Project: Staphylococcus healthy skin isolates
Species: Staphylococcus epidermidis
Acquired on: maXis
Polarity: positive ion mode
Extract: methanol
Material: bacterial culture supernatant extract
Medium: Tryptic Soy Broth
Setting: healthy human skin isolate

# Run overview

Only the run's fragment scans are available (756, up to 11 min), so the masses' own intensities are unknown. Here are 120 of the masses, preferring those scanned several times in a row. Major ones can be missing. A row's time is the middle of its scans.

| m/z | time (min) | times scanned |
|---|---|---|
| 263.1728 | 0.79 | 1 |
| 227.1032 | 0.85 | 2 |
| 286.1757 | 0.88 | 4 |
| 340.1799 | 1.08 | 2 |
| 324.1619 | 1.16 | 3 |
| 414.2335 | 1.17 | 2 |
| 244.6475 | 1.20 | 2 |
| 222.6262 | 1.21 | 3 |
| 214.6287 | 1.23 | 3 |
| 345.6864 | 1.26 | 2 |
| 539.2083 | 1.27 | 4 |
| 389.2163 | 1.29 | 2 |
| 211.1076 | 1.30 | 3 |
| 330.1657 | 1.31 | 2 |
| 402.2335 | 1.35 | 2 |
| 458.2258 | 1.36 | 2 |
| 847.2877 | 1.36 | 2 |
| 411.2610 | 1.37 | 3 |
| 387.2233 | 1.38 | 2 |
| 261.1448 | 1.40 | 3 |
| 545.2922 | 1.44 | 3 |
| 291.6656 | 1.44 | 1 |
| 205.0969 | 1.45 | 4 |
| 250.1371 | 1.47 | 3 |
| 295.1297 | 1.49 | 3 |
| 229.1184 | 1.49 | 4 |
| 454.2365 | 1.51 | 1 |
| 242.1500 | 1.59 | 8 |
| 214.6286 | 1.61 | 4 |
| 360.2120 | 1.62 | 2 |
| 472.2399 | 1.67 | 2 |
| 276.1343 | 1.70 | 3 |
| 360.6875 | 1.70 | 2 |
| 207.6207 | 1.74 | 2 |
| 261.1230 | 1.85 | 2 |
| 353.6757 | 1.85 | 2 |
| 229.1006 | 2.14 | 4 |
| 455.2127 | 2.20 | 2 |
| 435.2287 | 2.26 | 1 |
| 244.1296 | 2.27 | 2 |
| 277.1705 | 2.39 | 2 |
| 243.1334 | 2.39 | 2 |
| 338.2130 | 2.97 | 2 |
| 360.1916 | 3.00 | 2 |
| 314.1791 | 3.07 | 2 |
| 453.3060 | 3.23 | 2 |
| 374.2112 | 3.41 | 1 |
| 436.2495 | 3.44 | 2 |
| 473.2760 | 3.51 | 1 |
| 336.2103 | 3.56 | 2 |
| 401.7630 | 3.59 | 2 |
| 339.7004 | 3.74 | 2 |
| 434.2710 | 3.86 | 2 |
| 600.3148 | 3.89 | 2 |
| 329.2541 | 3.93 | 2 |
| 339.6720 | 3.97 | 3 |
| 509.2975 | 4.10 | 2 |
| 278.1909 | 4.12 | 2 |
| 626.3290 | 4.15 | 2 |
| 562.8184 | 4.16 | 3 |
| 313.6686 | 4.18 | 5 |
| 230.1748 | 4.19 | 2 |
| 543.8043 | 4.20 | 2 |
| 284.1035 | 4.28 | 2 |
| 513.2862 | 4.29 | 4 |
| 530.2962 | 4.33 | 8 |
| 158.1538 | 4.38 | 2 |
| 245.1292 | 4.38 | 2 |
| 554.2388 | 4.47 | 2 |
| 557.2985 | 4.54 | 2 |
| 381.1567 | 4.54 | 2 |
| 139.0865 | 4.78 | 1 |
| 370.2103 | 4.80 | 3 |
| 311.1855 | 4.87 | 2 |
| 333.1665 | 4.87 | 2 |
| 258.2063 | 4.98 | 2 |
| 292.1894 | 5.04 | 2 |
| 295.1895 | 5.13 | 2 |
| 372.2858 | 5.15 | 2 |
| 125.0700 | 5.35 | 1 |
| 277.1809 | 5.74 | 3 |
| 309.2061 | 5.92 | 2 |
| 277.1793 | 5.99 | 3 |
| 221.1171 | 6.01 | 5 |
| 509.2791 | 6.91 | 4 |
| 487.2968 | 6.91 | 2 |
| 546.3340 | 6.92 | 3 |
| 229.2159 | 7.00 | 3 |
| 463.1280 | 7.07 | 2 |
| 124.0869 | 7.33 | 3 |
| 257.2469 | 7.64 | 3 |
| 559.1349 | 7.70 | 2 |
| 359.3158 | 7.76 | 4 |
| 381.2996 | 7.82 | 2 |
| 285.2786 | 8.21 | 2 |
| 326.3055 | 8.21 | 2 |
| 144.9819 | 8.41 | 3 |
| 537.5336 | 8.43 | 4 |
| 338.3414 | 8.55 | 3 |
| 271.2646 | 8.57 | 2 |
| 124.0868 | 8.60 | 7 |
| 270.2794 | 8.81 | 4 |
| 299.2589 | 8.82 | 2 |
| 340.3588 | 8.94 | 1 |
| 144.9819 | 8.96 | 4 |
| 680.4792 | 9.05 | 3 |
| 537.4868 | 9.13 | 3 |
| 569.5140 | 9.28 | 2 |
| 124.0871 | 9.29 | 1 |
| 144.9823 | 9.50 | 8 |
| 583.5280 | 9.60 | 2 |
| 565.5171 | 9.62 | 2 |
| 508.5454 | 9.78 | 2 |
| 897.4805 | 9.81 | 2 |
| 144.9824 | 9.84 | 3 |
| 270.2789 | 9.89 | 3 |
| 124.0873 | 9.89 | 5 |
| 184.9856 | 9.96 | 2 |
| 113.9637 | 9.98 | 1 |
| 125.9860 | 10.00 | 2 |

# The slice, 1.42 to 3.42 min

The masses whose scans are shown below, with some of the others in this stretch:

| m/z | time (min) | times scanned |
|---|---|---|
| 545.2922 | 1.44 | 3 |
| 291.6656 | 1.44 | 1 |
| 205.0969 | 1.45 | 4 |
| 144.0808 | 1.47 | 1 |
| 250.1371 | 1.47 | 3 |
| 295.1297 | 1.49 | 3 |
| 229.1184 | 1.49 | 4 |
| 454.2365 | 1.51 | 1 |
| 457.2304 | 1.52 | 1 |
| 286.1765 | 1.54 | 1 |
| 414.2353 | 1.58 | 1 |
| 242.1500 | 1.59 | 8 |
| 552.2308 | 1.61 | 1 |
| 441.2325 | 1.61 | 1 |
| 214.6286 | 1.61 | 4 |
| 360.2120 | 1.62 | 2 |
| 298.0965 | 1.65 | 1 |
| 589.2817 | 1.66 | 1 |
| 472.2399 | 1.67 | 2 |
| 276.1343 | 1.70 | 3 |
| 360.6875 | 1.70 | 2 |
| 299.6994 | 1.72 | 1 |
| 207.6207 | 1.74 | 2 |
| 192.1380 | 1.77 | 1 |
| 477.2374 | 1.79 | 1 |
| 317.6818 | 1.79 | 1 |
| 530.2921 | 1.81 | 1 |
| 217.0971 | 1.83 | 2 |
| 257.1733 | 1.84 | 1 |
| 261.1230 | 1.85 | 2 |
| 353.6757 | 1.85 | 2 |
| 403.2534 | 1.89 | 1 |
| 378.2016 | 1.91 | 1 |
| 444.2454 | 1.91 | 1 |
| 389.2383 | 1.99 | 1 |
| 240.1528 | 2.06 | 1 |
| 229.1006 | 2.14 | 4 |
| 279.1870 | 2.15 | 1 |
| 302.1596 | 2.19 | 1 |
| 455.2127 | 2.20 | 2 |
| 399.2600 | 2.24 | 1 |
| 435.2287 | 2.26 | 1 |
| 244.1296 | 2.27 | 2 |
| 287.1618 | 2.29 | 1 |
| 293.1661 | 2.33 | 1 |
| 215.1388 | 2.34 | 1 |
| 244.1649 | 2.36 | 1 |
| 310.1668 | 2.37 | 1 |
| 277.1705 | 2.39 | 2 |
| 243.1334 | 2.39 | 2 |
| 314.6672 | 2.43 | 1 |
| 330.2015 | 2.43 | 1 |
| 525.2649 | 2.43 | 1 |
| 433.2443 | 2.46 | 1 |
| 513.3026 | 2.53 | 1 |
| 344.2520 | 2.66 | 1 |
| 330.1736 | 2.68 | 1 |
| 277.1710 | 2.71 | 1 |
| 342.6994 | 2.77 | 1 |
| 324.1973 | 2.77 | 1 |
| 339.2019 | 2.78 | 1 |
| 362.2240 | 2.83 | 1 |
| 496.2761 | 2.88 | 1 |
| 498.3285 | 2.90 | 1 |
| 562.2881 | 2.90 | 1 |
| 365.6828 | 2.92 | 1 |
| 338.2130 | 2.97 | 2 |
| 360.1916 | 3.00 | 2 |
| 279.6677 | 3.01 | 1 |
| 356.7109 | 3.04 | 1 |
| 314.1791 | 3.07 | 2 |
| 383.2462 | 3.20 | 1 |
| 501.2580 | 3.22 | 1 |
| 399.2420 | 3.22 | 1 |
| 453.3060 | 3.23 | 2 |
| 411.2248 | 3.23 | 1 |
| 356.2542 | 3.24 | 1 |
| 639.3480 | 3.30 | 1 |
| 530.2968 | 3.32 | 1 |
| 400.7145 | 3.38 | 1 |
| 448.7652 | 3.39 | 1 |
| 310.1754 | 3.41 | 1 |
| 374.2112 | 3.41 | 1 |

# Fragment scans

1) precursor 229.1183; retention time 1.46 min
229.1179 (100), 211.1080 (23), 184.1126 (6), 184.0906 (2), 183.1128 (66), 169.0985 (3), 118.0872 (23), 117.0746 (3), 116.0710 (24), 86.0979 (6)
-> The ion is C10H17N2O4+. Estimated probability 1.00.

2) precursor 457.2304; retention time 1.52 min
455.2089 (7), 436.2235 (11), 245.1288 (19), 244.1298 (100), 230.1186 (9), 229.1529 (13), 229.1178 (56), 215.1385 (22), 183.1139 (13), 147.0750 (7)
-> Possibly a dimer of the ion at 229.1178. Formula candidates: C25H33N2O6+ 0.29.

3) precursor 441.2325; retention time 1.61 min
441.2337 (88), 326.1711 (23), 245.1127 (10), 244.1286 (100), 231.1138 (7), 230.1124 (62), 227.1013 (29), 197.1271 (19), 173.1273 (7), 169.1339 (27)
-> C20H33N4O7+; most likely C20H32N4O7 as [M+H]+. No structure assigned. Estimated probability 0.81.
Possible structures for C20H32N4O7 [M+H]+ (probability): CC(C)C(NC(=O)C1CCCN1)C(=O)NC(CCC(=O)O)C(=O)N1CCCC1C(=O)O (in silico) 0.11 | other 0.89

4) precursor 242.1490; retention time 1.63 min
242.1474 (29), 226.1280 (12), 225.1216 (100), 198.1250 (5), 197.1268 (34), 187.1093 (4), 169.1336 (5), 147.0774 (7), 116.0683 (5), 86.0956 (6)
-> Precursor loses NH3 to 225.1216, CH3NO to 197.1268. Tentatively CC(C)CC1NC(=O)C(CCC(N)=O)NC1=O or a related isomer (C11H19N3O3, [M+H]+). Estimated probability 0.69. Class: Carboxylic acids and derivatives.

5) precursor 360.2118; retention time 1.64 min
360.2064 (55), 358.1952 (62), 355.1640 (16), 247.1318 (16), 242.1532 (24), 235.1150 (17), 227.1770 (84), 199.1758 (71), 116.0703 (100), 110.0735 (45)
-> Low-mass fragments fit 116.0703 C5H10NO2+.

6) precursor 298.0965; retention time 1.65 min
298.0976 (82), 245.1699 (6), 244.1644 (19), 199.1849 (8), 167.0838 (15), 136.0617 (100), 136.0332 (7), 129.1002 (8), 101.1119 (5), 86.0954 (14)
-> [M+H]+ of C11H15N5O3S; best candidate, uncertain: 5'-methylthioadenosine, CSCC1OC(n2cnc3c(N)ncnc32)C(O)C1O. A better scan would help confirm this. Estimated probability 0.53.
Possible structures for C11H15N5O3S [M+H]+ (probability): 5'-methylthioadenosine, CSCC1OC(n2cnc3c(N)ncnc32)C(O)C1O 0.53 | CSC1C(O)C(CO)OC1n1cnc2c(N)ncnc21 0.06 | CC1(n2cnc3c(N)ncnc32)OC(CO)C(O)C1S 0.03 | other 0.38

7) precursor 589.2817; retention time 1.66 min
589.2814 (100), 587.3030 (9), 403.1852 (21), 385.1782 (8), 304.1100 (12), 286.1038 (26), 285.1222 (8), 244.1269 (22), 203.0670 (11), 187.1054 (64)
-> Best ion formula, uncertain: C24H41N6O11+. Estimated probability 0.75.

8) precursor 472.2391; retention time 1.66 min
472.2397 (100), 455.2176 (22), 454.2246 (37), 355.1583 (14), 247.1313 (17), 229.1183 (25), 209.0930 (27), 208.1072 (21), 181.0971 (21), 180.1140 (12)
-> C20H34N5O8+; most likely C20H33N5O8 as [M+H]+. No structure assigned. Estimated probability 0.76.

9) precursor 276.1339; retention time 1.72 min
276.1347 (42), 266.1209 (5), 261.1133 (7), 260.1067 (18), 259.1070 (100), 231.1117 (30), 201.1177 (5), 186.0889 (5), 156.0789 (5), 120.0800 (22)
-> Precursor loses NH3 to 259.1070, CH3NO to 231.1117. Tentatively Cyclo(S-Phe-S-Gln), NC(=O)CCC1NC(=O)C(Cc2ccccc2)NC1=O or a related isomer (C14H17N3O3, [M+H]+). Estimated probability 0.62. Class: Carboxylic acids and derivatives.

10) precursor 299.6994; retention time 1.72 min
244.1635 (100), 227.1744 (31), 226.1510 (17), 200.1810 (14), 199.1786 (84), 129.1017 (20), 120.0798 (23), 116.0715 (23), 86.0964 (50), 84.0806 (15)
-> Low-mass fragments fit 86.0964 C5H12N+, 84.0806 C5H10N+. Commonly read as 86.0964 (leucine or isoleucine immonium), though other structures fit.

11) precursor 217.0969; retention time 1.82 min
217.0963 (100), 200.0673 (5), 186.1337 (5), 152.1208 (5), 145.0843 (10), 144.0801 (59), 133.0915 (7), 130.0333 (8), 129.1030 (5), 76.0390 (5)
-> C12H13N2O2+; most likely C12H12N2O2 as [M+H]+. No structure assigned. Estimated probability 0.76.

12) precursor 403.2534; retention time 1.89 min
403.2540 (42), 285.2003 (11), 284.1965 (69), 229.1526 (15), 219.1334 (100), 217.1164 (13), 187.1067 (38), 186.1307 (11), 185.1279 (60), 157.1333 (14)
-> C18H35N4O6+; most likely C18H34N4O6 as [M+H]+. No structure assigned. Estimated probability 0.95. Class: Polypeptides.

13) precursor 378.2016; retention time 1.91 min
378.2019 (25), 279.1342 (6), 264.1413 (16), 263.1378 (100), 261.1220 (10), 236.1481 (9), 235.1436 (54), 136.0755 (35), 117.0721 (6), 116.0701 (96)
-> C19H28N3O5+; most likely C19H27N3O5 as [M+H]+. No structure assigned. Estimated probability 0.95. Class: Carboxylic acids and derivatives.
Possible structures for C19H27N3O5 [M+H]+ (probability): Val-Tyr-Pro, CC(C)C(N)C(=O)NC(Cc1ccc(O)cc1)C(=O)N1CCCC1C(=O)O 0.13 | Tyr-Val-Pro, CC(C)C(NC(=O)C(N)Cc1ccc(O)cc1)C(=O)N1CCCC1C(=O)O 0.04 | other 0.83

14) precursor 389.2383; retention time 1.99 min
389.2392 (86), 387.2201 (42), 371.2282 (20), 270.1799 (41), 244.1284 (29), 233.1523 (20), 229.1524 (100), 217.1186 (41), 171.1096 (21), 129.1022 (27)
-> C17H33N4O6+; most likely C17H32N4O6 as [M+H]+. No structure assigned. Estimated probability 0.95.
Possible structures for C17H32N4O6 [M+H]+ (probability): CC(N)C(=O)NC(C(=O)NC(C(=O)NC(C(=O)O)C(C)O)C(C)C)C(C)C 0.06 | CC(C)CC(N)C(=O)NCC(=O)NC(C(=O)NC(C(=O)O)C(C)O)C(C)C (in silico) 0.04 | other 0.90

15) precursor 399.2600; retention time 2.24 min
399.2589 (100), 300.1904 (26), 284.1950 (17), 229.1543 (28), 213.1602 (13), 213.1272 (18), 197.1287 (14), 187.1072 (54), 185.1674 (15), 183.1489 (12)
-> C19H35N4O5+; most likely C19H34N4O5 as [M+H]+. No structure assigned. Estimated probability 0.91.

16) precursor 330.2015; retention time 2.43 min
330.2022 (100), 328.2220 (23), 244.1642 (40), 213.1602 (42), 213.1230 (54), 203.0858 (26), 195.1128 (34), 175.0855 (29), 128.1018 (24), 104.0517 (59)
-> Best ion formula, uncertain: C15H28N3O5+. A better scan would help confirm this. Estimated probability 0.76.

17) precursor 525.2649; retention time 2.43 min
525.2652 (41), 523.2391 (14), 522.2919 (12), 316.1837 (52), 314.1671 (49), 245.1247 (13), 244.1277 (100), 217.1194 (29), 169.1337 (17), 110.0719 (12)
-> C23H37N6O8+; most likely C23H36N6O8 as [M+H]+. No structure assigned. Estimated probability 0.83. Class: Polypeptides. A better scan would help confirm this.

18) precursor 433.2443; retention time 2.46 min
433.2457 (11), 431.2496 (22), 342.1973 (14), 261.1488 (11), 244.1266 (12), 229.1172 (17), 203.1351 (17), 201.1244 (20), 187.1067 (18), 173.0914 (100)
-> C22H33N4O5+; most likely C22H32N4O5 as [M+H]+. No structure assigned. A better scan would help confirm this. Estimated probability 0.72.
Possible structures for C22H32N4O5 [M+H]+ (probability): CC(NC(=O)C(NC(=O)C(N)Cc1ccccc1)C(C)C)C(=O)N1CCCC1C(=O)O 0.28 | other 0.72

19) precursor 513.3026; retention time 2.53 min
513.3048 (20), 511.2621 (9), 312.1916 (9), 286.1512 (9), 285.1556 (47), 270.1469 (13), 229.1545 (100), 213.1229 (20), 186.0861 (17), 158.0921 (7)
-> Best ion formula, uncertain: C23H41N6O7+. A better scan would help confirm this. Estimated probability 0.71.

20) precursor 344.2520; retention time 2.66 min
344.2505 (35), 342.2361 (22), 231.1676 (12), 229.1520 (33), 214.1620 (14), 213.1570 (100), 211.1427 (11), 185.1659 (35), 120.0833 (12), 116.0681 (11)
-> C17H34N3O4+; most likely C17H33N3O4 as [M+H]+. No structure assigned. A better scan would help confirm this. Estimated probability 0.90.

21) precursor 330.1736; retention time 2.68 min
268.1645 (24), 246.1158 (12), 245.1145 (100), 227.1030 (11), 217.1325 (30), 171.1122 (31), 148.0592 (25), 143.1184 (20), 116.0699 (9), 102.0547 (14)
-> Low-mass fragments fit 116.0699 C5H10NO2+, 102.0547 C4H8NO2+.

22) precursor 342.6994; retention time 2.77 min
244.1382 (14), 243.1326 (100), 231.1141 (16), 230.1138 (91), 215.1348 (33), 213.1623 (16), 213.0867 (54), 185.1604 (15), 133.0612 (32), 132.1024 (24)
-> No confident match or formula.

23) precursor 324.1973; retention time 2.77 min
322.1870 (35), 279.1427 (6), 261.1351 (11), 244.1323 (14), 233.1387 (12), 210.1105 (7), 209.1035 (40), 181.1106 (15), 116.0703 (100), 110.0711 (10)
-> Low-mass fragments fit 116.0703 C5H10NO2+. Formula candidates: C14H30NO7+ 0.09.

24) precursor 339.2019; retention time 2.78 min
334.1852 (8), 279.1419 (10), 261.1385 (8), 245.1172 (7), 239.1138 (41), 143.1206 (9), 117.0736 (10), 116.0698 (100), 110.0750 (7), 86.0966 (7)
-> Best ion formula, uncertain: C16H27N4O4+. Estimated probability 0.77.

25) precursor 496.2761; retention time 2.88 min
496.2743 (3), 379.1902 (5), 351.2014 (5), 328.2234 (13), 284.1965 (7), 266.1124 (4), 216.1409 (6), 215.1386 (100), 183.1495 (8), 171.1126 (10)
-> Best ion formula, uncertain: C23H38N5O7+. Estimated probability 0.68.

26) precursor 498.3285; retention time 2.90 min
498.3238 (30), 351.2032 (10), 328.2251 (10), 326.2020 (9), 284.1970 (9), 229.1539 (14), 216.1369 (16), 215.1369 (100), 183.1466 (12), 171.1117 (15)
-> C24H44N5O6+; most likely C24H43N5O6 as [M+H]+. No structure assigned. Estimated probability 0.81.

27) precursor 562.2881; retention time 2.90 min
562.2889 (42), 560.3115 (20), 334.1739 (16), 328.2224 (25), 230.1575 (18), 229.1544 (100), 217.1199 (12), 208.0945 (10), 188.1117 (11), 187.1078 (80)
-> C24H44N5O8S+; most likely C24H43N5O8S as [M+H]+. No structure assigned. A better scan would help confirm this. Estimated probability 0.79.

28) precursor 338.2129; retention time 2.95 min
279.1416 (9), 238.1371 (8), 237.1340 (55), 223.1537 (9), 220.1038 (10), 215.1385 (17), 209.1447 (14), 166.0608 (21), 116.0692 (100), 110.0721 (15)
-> Low-mass fragments fit 116.0692 C5H10NO2+.

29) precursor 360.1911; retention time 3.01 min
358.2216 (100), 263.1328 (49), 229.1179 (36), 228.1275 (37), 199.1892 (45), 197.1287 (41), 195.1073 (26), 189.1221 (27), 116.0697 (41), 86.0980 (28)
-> Low-mass fragments fit 116.0697 C5H10NO2+, 86.0980 C5H12N+. Commonly read as 86.0980 (leucine or isoleucine immonium), though other structures fit.

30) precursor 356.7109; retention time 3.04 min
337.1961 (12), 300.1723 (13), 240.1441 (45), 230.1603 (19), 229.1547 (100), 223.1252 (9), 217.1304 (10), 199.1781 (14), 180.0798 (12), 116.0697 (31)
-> Low-mass fragments fit 116.0697 C5H10NO2+.

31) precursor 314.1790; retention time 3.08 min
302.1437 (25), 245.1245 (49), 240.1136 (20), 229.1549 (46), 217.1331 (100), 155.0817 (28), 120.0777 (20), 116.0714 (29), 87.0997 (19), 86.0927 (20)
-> Low-mass fragments fit 116.0714 C5H10NO2+.

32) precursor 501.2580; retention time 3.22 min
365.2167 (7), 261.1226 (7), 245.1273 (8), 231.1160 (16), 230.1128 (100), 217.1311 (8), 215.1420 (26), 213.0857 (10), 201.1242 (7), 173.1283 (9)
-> Formula candidates: C27H37N2O7+ 0.08.

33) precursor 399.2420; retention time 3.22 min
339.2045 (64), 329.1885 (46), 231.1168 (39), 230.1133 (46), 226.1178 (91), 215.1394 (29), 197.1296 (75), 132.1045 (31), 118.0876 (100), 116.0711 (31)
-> Low-mass fragments fit 118.0876 C5H12NO2+, 116.0711 C5H10NO2+.

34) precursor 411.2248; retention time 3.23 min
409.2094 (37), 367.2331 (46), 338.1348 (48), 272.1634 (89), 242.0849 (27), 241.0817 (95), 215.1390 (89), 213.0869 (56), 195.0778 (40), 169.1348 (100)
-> Precursor loses CO2 to 367.2331.

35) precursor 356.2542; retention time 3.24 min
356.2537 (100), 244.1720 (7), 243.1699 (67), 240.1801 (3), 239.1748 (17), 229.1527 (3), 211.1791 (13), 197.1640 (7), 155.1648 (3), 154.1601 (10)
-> C18H34N3O4+; most likely C18H33N3O4 as [M+H]+. No structure assigned. Estimated probability 0.75. Class: Carboxylic acids and derivatives. A better scan would help confirm this.

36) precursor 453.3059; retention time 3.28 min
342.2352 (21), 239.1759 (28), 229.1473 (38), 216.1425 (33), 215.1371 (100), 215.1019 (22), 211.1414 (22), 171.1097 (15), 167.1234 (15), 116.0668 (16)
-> C23H41N4O5+; most likely C23H40N4O5 as [M+H]+. No structure assigned. A better scan would help confirm this. Estimated probability 0.71.

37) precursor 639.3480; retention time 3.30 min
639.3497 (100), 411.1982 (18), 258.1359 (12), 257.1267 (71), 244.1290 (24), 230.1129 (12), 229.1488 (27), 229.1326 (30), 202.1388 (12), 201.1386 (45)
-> C33H47N6O7+; most likely C33H46N6O7 as [M+H]+. No structure assigned. A better scan would help confirm this. Estimated probability 0.75.

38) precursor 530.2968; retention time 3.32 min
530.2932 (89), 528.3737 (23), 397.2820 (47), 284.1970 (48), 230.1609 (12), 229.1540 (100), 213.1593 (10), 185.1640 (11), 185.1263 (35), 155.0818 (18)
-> C27H40N5O6+; most likely C27H39N5O6 as [M+H]+. No structure assigned. Estimated probability 0.96. Class: Polypeptides.
Possible structures for C27H39N5O6 [M+H]+ (probability): CC(C)CC(NC(=O)C1CCCN1C(=O)C(Cc1ccccc1)NC(=O)C1CCCN1C(=O)CN)C(=O)O 0.16 | CCC(C)C(NC(=O)C1CCCN1C(=O)C(Cc1ccccc1)NC(=O)C1CCCN1C(=O)CN)C(=O)O 0.13 | other 0.71

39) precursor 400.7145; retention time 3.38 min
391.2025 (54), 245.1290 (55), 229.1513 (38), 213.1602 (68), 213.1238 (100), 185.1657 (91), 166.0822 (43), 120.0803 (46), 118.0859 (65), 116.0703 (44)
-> Low-mass fragments fit 118.0859 C5H12NO2+, 116.0703 C5H10NO2+.

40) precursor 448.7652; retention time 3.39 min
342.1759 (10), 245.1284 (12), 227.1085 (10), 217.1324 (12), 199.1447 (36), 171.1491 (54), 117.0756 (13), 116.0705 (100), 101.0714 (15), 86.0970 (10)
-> Low-mass fragments fit 116.0705 C5H10NO2+, 101.0714 C4H9N2O+, 86.0970 C5H12N+.

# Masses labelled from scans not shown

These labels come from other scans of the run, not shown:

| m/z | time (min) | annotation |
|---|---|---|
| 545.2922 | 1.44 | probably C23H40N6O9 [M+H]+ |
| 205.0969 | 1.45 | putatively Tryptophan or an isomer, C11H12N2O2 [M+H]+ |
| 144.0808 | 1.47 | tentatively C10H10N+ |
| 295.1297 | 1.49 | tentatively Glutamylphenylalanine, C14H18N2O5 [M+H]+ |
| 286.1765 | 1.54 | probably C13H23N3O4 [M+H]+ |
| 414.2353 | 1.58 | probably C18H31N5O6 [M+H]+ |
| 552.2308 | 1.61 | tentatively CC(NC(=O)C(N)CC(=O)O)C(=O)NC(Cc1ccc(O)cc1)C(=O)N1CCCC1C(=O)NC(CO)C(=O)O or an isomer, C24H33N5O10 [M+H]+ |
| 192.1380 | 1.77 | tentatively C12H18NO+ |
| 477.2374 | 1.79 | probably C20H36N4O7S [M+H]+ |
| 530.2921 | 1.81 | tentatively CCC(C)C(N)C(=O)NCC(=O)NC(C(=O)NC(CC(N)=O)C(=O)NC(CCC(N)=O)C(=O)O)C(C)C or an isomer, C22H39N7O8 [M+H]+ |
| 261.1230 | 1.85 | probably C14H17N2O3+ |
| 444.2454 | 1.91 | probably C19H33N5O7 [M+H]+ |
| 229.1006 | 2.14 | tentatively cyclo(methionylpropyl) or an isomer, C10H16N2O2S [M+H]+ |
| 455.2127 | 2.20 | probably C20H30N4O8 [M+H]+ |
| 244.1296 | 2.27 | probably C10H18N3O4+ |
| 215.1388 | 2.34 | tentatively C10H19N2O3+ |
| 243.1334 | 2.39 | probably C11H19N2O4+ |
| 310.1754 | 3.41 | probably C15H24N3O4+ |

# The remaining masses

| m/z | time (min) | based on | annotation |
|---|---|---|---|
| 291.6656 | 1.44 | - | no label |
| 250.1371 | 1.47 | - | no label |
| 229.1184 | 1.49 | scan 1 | C10H17N2O4+ |
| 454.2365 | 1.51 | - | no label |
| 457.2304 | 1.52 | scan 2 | no label |
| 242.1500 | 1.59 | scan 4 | tentatively CC(C)CC1NC(=O)C(CCC(N)=O)NC1=O or an isomer, C11H19N3O3 [M+H]+ |
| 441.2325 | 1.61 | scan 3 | probably C20H32N4O7 [M+H]+ |
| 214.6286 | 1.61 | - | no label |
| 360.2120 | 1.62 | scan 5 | no label |
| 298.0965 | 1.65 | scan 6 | tentatively 5'-methylthioadenosine, C11H15N5O3S [M+H]+ |
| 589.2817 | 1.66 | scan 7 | tentatively C24H41N6O11+ |
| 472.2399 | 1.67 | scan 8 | probably C20H33N5O8 [M+H]+ |
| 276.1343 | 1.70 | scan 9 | tentatively Cyclo(S-Phe-S-Gln) or an isomer, C14H17N3O3 [M+H]+ |
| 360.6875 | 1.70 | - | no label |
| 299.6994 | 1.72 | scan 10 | no label |
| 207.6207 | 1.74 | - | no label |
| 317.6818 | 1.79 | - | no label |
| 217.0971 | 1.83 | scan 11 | probably C12H12N2O2 [M+H]+ |
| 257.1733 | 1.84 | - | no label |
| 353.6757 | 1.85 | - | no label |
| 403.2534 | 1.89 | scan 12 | probably C18H34N4O6 [M+H]+ |
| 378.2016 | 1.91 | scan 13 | probably C19H27N3O5 [M+H]+ |
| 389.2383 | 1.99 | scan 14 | probably C17H32N4O6 [M+H]+ |
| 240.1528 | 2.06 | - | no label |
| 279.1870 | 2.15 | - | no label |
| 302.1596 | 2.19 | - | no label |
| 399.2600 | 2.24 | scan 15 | probably C19H34N4O5 [M+H]+ |
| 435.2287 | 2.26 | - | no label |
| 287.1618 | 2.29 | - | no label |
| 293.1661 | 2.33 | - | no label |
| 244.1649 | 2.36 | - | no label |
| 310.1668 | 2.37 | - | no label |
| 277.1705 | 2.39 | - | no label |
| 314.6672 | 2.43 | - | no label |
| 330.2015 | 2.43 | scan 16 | tentatively C15H28N3O5+ |
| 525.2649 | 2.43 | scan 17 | probably C23H36N6O8 [M+H]+ |
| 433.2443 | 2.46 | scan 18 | probably C22H32N4O5 [M+H]+ |
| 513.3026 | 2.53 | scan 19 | tentatively C23H41N6O7+ |
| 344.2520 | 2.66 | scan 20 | probably C17H33N3O4 [M+H]+ |
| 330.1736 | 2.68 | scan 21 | no label |
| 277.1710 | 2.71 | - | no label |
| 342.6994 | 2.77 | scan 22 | no label |
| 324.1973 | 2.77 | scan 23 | no label |
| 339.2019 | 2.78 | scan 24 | tentatively C16H27N4O4+ |
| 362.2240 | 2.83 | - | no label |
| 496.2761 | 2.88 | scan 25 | tentatively C23H38N5O7+ |
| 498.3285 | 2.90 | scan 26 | probably C24H43N5O6 [M+H]+ |
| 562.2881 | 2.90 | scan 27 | probably C24H43N5O8S [M+H]+ |
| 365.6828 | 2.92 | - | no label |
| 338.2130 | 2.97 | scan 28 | no label |
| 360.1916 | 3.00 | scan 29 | no label |
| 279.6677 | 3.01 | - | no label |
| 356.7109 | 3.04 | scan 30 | no label |
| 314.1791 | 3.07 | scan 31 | no label |
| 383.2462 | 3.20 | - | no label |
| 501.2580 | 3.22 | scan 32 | no label |
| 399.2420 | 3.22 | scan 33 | no label |
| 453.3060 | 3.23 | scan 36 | probably C23H40N4O5 [M+H]+ |
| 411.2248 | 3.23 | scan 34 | no label |
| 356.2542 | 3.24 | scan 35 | probably C18H33N3O4 [M+H]+ |
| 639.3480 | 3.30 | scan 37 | probably C33H46N6O7 [M+H]+ |
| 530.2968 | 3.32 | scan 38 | probably C27H39N5O6 [M+H]+ |
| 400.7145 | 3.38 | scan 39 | no label |
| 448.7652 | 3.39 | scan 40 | no label |
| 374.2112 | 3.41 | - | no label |